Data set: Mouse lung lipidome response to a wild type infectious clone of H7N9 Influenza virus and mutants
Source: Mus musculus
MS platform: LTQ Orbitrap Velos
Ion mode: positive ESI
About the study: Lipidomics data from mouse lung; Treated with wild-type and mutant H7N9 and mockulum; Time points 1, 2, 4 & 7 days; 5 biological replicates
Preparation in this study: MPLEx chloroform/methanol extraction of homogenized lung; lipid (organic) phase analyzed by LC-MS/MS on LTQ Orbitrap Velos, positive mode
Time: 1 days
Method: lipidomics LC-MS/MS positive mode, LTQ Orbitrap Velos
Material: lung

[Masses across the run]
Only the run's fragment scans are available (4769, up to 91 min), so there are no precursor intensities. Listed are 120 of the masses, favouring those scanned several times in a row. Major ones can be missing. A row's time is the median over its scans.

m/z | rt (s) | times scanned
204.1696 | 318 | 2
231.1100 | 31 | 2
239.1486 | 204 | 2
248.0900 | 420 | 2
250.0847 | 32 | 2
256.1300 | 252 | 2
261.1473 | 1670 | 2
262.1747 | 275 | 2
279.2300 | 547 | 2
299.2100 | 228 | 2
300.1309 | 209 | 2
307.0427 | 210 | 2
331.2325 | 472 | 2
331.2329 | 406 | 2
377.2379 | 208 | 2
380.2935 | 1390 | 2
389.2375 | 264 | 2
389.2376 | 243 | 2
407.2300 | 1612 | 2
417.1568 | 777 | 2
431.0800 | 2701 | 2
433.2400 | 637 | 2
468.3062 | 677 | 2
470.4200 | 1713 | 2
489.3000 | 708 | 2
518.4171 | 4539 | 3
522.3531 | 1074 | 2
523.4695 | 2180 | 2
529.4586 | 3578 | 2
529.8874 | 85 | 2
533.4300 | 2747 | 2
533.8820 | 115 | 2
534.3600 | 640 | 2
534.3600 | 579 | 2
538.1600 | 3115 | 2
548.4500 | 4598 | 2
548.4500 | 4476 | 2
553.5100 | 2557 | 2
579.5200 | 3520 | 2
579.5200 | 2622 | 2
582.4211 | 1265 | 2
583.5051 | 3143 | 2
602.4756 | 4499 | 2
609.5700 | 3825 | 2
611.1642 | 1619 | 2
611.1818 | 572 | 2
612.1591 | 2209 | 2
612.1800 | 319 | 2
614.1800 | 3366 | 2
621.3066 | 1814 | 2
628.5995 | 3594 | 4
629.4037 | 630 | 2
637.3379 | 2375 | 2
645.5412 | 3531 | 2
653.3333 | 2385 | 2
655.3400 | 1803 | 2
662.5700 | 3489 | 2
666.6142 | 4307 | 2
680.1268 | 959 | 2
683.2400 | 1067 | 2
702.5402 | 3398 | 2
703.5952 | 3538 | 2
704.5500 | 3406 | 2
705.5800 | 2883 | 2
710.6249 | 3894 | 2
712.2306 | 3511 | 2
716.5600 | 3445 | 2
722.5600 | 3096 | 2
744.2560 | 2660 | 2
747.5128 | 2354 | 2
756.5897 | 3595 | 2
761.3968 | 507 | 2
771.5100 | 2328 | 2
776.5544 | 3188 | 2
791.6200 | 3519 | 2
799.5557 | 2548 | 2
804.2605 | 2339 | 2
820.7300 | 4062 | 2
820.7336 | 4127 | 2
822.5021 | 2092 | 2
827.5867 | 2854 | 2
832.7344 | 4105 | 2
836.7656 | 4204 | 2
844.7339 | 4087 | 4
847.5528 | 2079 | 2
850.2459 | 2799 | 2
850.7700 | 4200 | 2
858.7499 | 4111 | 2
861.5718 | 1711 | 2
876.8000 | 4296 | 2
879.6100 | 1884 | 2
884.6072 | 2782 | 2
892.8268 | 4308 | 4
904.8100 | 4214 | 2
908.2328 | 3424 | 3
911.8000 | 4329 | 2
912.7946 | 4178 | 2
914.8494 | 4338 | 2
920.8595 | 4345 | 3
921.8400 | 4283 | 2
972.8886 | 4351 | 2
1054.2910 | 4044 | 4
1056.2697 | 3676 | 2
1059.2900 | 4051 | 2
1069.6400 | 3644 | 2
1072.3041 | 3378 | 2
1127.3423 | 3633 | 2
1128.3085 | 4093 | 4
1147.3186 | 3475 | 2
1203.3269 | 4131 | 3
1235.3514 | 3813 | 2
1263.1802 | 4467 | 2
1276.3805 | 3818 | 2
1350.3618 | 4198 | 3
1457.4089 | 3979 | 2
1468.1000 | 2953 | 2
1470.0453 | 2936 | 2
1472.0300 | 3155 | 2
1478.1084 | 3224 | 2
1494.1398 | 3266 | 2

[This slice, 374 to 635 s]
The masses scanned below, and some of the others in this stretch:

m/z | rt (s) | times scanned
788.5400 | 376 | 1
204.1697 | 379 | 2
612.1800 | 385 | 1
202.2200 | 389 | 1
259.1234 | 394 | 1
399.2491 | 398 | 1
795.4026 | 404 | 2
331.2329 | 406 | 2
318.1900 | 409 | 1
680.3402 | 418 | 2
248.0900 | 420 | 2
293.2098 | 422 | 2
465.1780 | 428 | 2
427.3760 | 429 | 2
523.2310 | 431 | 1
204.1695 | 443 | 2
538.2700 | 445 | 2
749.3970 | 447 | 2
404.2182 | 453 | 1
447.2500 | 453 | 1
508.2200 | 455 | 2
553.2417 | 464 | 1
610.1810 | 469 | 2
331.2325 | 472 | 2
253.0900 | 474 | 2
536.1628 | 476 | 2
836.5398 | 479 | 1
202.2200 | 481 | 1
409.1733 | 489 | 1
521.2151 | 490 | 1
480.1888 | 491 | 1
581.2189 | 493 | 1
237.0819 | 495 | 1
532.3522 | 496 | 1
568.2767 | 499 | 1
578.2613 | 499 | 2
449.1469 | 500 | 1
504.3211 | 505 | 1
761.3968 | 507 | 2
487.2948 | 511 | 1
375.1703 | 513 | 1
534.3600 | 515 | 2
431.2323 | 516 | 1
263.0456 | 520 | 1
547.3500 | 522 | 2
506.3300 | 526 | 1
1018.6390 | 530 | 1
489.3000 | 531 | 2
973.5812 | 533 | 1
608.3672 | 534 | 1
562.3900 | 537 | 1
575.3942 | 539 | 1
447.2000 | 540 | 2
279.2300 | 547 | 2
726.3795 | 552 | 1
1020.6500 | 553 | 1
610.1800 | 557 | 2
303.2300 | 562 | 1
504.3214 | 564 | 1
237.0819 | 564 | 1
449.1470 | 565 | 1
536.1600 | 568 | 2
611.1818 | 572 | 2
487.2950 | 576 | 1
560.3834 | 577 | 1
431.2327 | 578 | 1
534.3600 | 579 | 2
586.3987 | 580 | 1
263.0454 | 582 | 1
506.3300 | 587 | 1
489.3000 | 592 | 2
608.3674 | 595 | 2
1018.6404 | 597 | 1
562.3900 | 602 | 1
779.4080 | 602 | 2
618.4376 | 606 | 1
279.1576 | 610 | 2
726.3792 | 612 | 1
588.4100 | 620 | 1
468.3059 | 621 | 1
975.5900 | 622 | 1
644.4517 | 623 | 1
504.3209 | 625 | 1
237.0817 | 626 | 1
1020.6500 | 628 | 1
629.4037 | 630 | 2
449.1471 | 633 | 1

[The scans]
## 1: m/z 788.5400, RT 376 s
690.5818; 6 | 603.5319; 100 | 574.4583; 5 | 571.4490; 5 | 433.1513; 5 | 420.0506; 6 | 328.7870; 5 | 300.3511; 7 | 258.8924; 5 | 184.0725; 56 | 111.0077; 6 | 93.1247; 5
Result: phosphatidylserine; PS 36:2; C42H78NO10P; [M+H]+.
Peak assignments: 603.5319 C39H71O4+; 571.4490 C33H64O5P+; 111.0077 C5H3O3+

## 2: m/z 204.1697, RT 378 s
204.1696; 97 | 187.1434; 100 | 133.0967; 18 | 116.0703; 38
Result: Ion formula C9H22N3O2+; adduct and structure open.
Peak assignments: 204.1696 precursor; 187.1434 C9H19N2O2+; 133.0967 C5H13N2O2+; 116.0703 C5H10NO2+
Possible structures for C9H21N3O2 [M+H]+ (probability): methyl N-[3-(4-aminobutylamino)propyl]carbamate, COC(=O)NCCCNCCCCN (0.10); NCCCNCCCCNC(=O)CO (in silico) (0.03); methyl N-[4-(3-aminopropylamino)butyl]carbamate, COC(=O)NCCCCNCCCN (in silico) (0.03); something else (0.84)

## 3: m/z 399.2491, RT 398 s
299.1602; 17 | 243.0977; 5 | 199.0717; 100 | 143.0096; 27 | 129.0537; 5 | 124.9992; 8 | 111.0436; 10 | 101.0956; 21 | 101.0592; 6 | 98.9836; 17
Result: Formula C18H39O7P, ion [M+H]+. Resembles Tri(butoxyethyl)phosphate (CCCCOCCOP(=O)(OCCOCCCC)OCCOCCCC) but not peak for peak; possibly an isomer. (Organic acids and derivatives / Organic phosphoric acids and derivatives).
Peak assignments: 299.1602 C12H28O6P+; 243.0977 C8H20O6P+; 199.0717 C6H16O5P+; 143.0096 C2H8O5P+; 124.9992 C2H6O4P+

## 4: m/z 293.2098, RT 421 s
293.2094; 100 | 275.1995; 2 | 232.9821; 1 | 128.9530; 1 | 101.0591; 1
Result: Ion formula C18H29O3+; adduct and structure open.
Peak assignments: 293.2094 precursor; 275.1995 C18H27O2+; 101.0591 C5H9O2+

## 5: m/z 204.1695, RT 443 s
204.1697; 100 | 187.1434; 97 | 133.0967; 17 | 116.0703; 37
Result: Ion formula C9H22N3O2+; adduct and structure open.
Peak assignments: 204.1697 precursor; 187.1434 C9H19N2O2+; 133.0967 C5H13N2O2+; 116.0703 C5H10NO2+
Possible structures for C9H21N3O2 [M+H]+ (probability): methyl N-[3-(4-aminobutylamino)propyl]carbamate, COC(=O)NCCCNCCCCN (0.10); NCCCNCCCCNC(=O)CO (in silico) (0.03); methyl N-[4-(3-aminopropylamino)butyl]carbamate, COC(=O)NCCCCNCCCN (in silico) (0.03); something else (0.84)

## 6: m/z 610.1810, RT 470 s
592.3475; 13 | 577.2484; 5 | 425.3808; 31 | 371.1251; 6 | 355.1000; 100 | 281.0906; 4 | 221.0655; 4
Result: Reads as siloxane background ion. This scan alone may not settle the call.

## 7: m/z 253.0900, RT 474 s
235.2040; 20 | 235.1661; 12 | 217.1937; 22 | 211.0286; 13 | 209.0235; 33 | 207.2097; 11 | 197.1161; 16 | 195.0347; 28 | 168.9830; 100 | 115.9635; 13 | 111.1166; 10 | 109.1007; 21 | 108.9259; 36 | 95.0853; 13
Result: Low-mass fragments fit 111.1166 C8H15+, 109.1007 C8H13+, 95.0853 C7H11+. No formula scored well. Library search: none.

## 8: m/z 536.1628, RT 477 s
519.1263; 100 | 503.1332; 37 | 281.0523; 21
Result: Reads as siloxane background ion. This scan alone may not settle the call.

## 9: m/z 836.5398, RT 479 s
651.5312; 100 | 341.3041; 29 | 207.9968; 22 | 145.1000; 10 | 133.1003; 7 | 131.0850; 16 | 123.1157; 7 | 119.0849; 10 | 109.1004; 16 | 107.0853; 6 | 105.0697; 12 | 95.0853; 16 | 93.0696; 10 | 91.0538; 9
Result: Level 3: PS 40:6 | C46H78NO10P | [M+H]+.
Peak assignments: 341.3041 C21H41O3+; 145.1000 C11H13+; 133.1003 C10H13+; 131.0850 C10H11+; 123.1157 C9H15+; 119.0849 C9H11+; 109.1004 C8H13+; 107.0853 C8H11+; 105.0697 C8H9+; 95.0853 C7H11+; 93.0696 C7H9+; 91.0538 C7H7+

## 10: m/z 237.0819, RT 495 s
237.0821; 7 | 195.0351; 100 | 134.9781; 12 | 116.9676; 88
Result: Reads as inorganic or metal-containing ion.

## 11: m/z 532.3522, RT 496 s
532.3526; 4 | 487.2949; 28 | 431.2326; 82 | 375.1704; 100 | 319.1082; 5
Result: Precursor loses C2H7N to 487.2949. Tentative formulas, best first: C31H51NO4P+, score 0.34. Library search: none.

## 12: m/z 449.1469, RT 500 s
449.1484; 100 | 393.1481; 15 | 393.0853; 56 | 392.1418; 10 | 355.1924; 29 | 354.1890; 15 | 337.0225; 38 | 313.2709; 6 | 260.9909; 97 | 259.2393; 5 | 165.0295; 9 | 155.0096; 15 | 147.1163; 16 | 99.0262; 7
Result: Precursor loses C4H8 to 393.0853. Low-mass fragments fit 147.1163 C11H15+. No formula scored well. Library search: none.

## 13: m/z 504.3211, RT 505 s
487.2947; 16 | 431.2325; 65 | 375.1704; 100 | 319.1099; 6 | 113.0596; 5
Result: Best ion formula, uncertain: C29H47NO4P+.
Peak assignments: 487.2947 C29H44O4P+; 431.2325 C25H36O4P+; 375.1704 C21H28O4P+
Possible structures for C29H43O4P [M+NH4]+ (probability): CC(C)(C)c1cc2c(c(C(C)(C)C)c1)OP(=O)(O)Oc1c(cc(C(C)(C)C)cc1C(C)(C)C)C2 (0.29); something else (0.71)

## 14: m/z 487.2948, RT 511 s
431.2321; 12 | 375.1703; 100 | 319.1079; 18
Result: Likely formula C29H43O4P ([M+H]+, ion C29H44O4P+). Likely class: Organic phosphoric acids and derivatives.
Peak assignments: 431.2321 C25H36O4P+; 375.1703 C21H28O4P+; 319.1079 C17H20O4P+
Possible structures for C29H43O4P [M+H]+ (probability): CC(C)(C)c1cc2c(c(C(C)(C)C)c1)OP(=O)(O)Oc1c(cc(C(C)(C)C)cc1C(C)(C)C)C2 (0.45); CC(C)(C)c1ccc2c(C(C)(C)C)c1Cc1c(C(C)(C)C)ccc(c1C(C)(C)C)OP(=O)(O)O2 (0.04); COP1(=O)Oc2c(cc(C(C)(C)C)cc2C(C)(C)C)-c2cc(C(C)(C)C)cc(C(C)(C)C)c2O1 (0.04); CC(C)(C)c1cc2c(c(C(C)(C)C)c1)Cc1c(cc(C(C)(C)C)cc1C(C)(C)C)OP(=O)(O)O2 (0.04); something else (0.43)

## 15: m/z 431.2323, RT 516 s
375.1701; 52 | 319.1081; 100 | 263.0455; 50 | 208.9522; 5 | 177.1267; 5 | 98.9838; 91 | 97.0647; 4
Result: Precursor loses C4H8 to 375.1701. Tentative formulas, best first: C25H36O4P+, score 0.27. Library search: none.

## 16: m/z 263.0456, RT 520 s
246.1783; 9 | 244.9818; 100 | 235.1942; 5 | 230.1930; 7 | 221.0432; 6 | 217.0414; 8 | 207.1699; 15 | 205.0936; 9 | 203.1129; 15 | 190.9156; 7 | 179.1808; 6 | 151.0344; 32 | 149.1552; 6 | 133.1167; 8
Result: Best ion formula, uncertain: C13H12O4P+. This scan alone may not settle the call. Some main peaks are unassigned, so the spectrum may be mixed.

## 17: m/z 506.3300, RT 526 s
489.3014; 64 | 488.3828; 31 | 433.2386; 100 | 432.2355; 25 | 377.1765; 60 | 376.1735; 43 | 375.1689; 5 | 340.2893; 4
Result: No formula scored well. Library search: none.

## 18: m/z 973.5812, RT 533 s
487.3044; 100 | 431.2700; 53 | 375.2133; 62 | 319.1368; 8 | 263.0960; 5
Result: Best ion formula, uncertain: C58H87O8P2+. This ion alone may not settle the call.

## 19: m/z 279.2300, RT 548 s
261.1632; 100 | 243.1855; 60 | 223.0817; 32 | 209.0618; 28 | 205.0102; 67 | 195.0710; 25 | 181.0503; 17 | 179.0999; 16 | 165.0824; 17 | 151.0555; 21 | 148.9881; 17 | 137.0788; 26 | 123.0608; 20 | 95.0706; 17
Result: Ion formula C18H31O2+; adduct and structure open. This scan alone may not settle the call. Some main peaks are unassigned, so the spectrum may be mixed.

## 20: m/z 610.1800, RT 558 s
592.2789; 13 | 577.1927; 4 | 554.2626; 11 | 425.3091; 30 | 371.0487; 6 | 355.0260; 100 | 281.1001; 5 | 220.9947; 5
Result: Reads as siloxane background ion. This scan alone may not settle the call.

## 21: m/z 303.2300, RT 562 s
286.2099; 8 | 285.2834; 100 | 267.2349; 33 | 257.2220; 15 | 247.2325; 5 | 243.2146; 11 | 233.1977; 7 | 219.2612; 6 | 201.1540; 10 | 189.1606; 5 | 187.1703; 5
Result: Best ion formula, uncertain: C20H31O2+. Some main peaks are unassigned, so the spectrum may be mixed.

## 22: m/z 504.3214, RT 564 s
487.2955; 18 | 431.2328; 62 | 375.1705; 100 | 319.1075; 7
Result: Best ion formula, uncertain: C29H47NO4P+.
Peak assignments: 487.2955 C29H44O4P+; 431.2328 C25H36O4P+; 375.1705 C21H28O4P+; 319.1075 C17H20O4P+
Possible structures for C29H43O4P [M+NH4]+ (probability): CC(C)(C)c1cc2c(c(C(C)(C)C)c1)OP(=O)(O)Oc1c(cc(C(C)(C)C)cc1C(C)(C)C)C2 (0.39); something else (0.61)

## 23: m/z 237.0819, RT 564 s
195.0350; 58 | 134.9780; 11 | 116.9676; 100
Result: Reads as inorganic or metal-containing ion.

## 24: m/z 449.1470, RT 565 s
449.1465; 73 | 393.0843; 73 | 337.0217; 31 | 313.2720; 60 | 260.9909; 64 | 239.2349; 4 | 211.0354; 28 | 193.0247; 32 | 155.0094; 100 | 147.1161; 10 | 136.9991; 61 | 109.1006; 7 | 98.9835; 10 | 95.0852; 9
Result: Precursor loses C4H8 to 393.0843. Low-mass fragments fit 147.1161 C11H15+, 109.1006 C8H13+, 95.0852 C7H11+. Tentative formulas, best first: C19H31O8P2+, score 0.15. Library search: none.

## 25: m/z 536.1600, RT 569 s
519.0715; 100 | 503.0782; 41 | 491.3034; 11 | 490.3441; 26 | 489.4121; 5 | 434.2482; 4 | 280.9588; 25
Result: Reads as siloxane background ion. This scan alone may not settle the call.

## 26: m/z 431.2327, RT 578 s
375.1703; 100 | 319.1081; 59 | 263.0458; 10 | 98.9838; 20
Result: Precursor loses C4H8 to 375.1703. Tentative formulas, best first: C25H36O4P+, score 0.18. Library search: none.

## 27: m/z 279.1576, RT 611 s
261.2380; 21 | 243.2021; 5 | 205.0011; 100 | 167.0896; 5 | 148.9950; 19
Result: Ion formula C16H23O4+; adduct and structure open. This scan alone may not settle the call. Some main peaks are unassigned, so the spectrum may be mixed.

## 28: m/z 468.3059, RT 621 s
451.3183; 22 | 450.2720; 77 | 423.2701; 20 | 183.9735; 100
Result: Best ion formula, uncertain: C22H47NO7P+. This scan alone may not settle the call. Some main peaks are unassigned, so the spectrum may be mixed.

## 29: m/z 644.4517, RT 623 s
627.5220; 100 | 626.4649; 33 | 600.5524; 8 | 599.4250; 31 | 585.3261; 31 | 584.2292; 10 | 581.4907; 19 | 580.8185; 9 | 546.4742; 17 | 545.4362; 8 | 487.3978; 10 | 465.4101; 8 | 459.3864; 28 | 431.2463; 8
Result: Precursor loses H3PO4 to 546.4742. No formula scored well. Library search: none.

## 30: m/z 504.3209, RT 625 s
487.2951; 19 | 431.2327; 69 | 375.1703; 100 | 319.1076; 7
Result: Best ion formula, uncertain: C29H47NO4P+.
Peak assignments: 487.2951 C29H44O4P+; 431.2327 C25H36O4P+; 375.1703 C21H28O4P+; 319.1076 C17H20O4P+
Possible structures for C29H43O4P [M+NH4]+ (probability): CC(C)(C)c1cc2c(c(C(C)(C)C)c1)OP(=O)(O)Oc1c(cc(C(C)(C)C)cc1C(C)(C)C)C2 (0.39); something else (0.61)

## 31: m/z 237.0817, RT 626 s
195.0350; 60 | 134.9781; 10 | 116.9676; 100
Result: Reads as inorganic or metal-containing ion.

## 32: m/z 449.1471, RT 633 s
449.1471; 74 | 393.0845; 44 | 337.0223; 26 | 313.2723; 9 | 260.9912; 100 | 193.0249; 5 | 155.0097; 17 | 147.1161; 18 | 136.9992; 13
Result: Precursor loses C4H8 to 393.0845. Low-mass fragments fit 147.1161 C11H15+. Tentative formulas, best first: C19H31O8P2+, score 0.24. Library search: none.

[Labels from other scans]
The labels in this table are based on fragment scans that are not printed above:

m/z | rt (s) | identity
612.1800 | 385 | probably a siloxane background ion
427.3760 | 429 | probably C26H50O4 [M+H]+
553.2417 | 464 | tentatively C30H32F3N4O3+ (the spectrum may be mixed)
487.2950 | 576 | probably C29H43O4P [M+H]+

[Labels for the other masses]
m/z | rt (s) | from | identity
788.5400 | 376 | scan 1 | PS 36:2, C42H78NO10P [M+H]+
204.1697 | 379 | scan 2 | C9H22N3O2+
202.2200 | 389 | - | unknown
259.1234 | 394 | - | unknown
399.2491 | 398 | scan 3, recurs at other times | tentatively Tri(butoxyethyl)phosphate or an isomer, C18H39O7P [M+H]+, usually a lab contaminant (perhaps background, or a peak's tail)
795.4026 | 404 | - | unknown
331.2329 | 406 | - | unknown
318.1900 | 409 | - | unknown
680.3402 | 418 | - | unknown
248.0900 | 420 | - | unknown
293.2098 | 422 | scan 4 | C18H29O3+
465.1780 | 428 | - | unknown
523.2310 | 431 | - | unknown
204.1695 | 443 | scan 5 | C9H22N3O2+
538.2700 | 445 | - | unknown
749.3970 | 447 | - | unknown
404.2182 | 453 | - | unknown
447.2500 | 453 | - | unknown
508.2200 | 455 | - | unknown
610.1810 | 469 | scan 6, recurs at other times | probably a siloxane background ion (perhaps background, or a peak's tail)
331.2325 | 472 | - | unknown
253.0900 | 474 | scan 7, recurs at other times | unknown (perhaps background, or a peak's tail)
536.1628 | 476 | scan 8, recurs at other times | probably a siloxane background ion (perhaps background, or a peak's tail)
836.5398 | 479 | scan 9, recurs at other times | PS 40:6, C46H78NO10P [M+H]+ (perhaps background, or a peak's tail)
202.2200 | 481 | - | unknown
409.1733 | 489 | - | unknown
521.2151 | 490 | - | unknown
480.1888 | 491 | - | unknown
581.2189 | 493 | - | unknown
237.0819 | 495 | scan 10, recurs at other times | probably an inorganic or metal-containing ion (perhaps background, or a peak's tail)
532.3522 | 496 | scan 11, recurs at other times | unknown (perhaps background, or a peak's tail)
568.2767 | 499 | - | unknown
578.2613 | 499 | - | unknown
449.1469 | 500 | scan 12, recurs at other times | unknown (perhaps background, or a peak's tail)
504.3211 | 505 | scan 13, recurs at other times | tentatively C29H47NO4P+ (perhaps background, or a peak's tail)
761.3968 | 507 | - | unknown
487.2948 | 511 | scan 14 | probably C29H43O4P [M+H]+
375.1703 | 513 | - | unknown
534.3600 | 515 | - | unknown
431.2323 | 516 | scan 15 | unknown
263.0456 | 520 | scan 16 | tentatively C13H12O4P+ (the spectrum may be mixed)
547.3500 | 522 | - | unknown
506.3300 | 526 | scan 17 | unknown
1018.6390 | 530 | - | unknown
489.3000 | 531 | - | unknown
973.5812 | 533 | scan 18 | tentatively C58H87O8P2+
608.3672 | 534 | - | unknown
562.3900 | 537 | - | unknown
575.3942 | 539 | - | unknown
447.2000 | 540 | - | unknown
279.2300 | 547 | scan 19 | probably C18H31O2+ (the spectrum may be mixed)
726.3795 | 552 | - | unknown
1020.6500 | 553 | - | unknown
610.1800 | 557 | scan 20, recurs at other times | probably a siloxane background ion (perhaps background, or a peak's tail)
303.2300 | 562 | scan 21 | tentatively C20H31O2+ (the spectrum may be mixed)
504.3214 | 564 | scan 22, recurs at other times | tentatively C29H47NO4P+ (perhaps background, or a peak's tail)
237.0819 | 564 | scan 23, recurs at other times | probably an inorganic or metal-containing ion (perhaps background, or a peak's tail)
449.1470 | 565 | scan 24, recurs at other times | unknown (perhaps background, or a peak's tail)
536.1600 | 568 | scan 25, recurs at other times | probably a siloxane background ion (perhaps background, or a peak's tail)
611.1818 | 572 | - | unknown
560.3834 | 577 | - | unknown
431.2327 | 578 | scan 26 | unknown
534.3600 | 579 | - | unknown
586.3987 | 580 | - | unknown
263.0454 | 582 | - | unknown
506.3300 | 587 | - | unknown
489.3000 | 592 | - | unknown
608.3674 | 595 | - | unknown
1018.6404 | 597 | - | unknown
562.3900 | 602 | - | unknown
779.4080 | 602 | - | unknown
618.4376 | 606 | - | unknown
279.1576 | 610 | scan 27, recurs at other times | probably C16H23O4+ (the spectrum may be mixed) (perhaps background, or a peak's tail)
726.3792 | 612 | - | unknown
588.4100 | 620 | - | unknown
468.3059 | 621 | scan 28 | tentatively C22H47NO7P+ (the spectrum may be mixed)
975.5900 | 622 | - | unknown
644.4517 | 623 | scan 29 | unknown
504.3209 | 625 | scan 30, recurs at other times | tentatively C29H47NO4P+ (perhaps background, or a peak's tail)
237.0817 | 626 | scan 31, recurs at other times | probably an inorganic or metal-containing ion (perhaps background, or a peak's tail)
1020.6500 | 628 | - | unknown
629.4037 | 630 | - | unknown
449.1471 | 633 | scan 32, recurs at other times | unknown (perhaps background, or a peak's tail)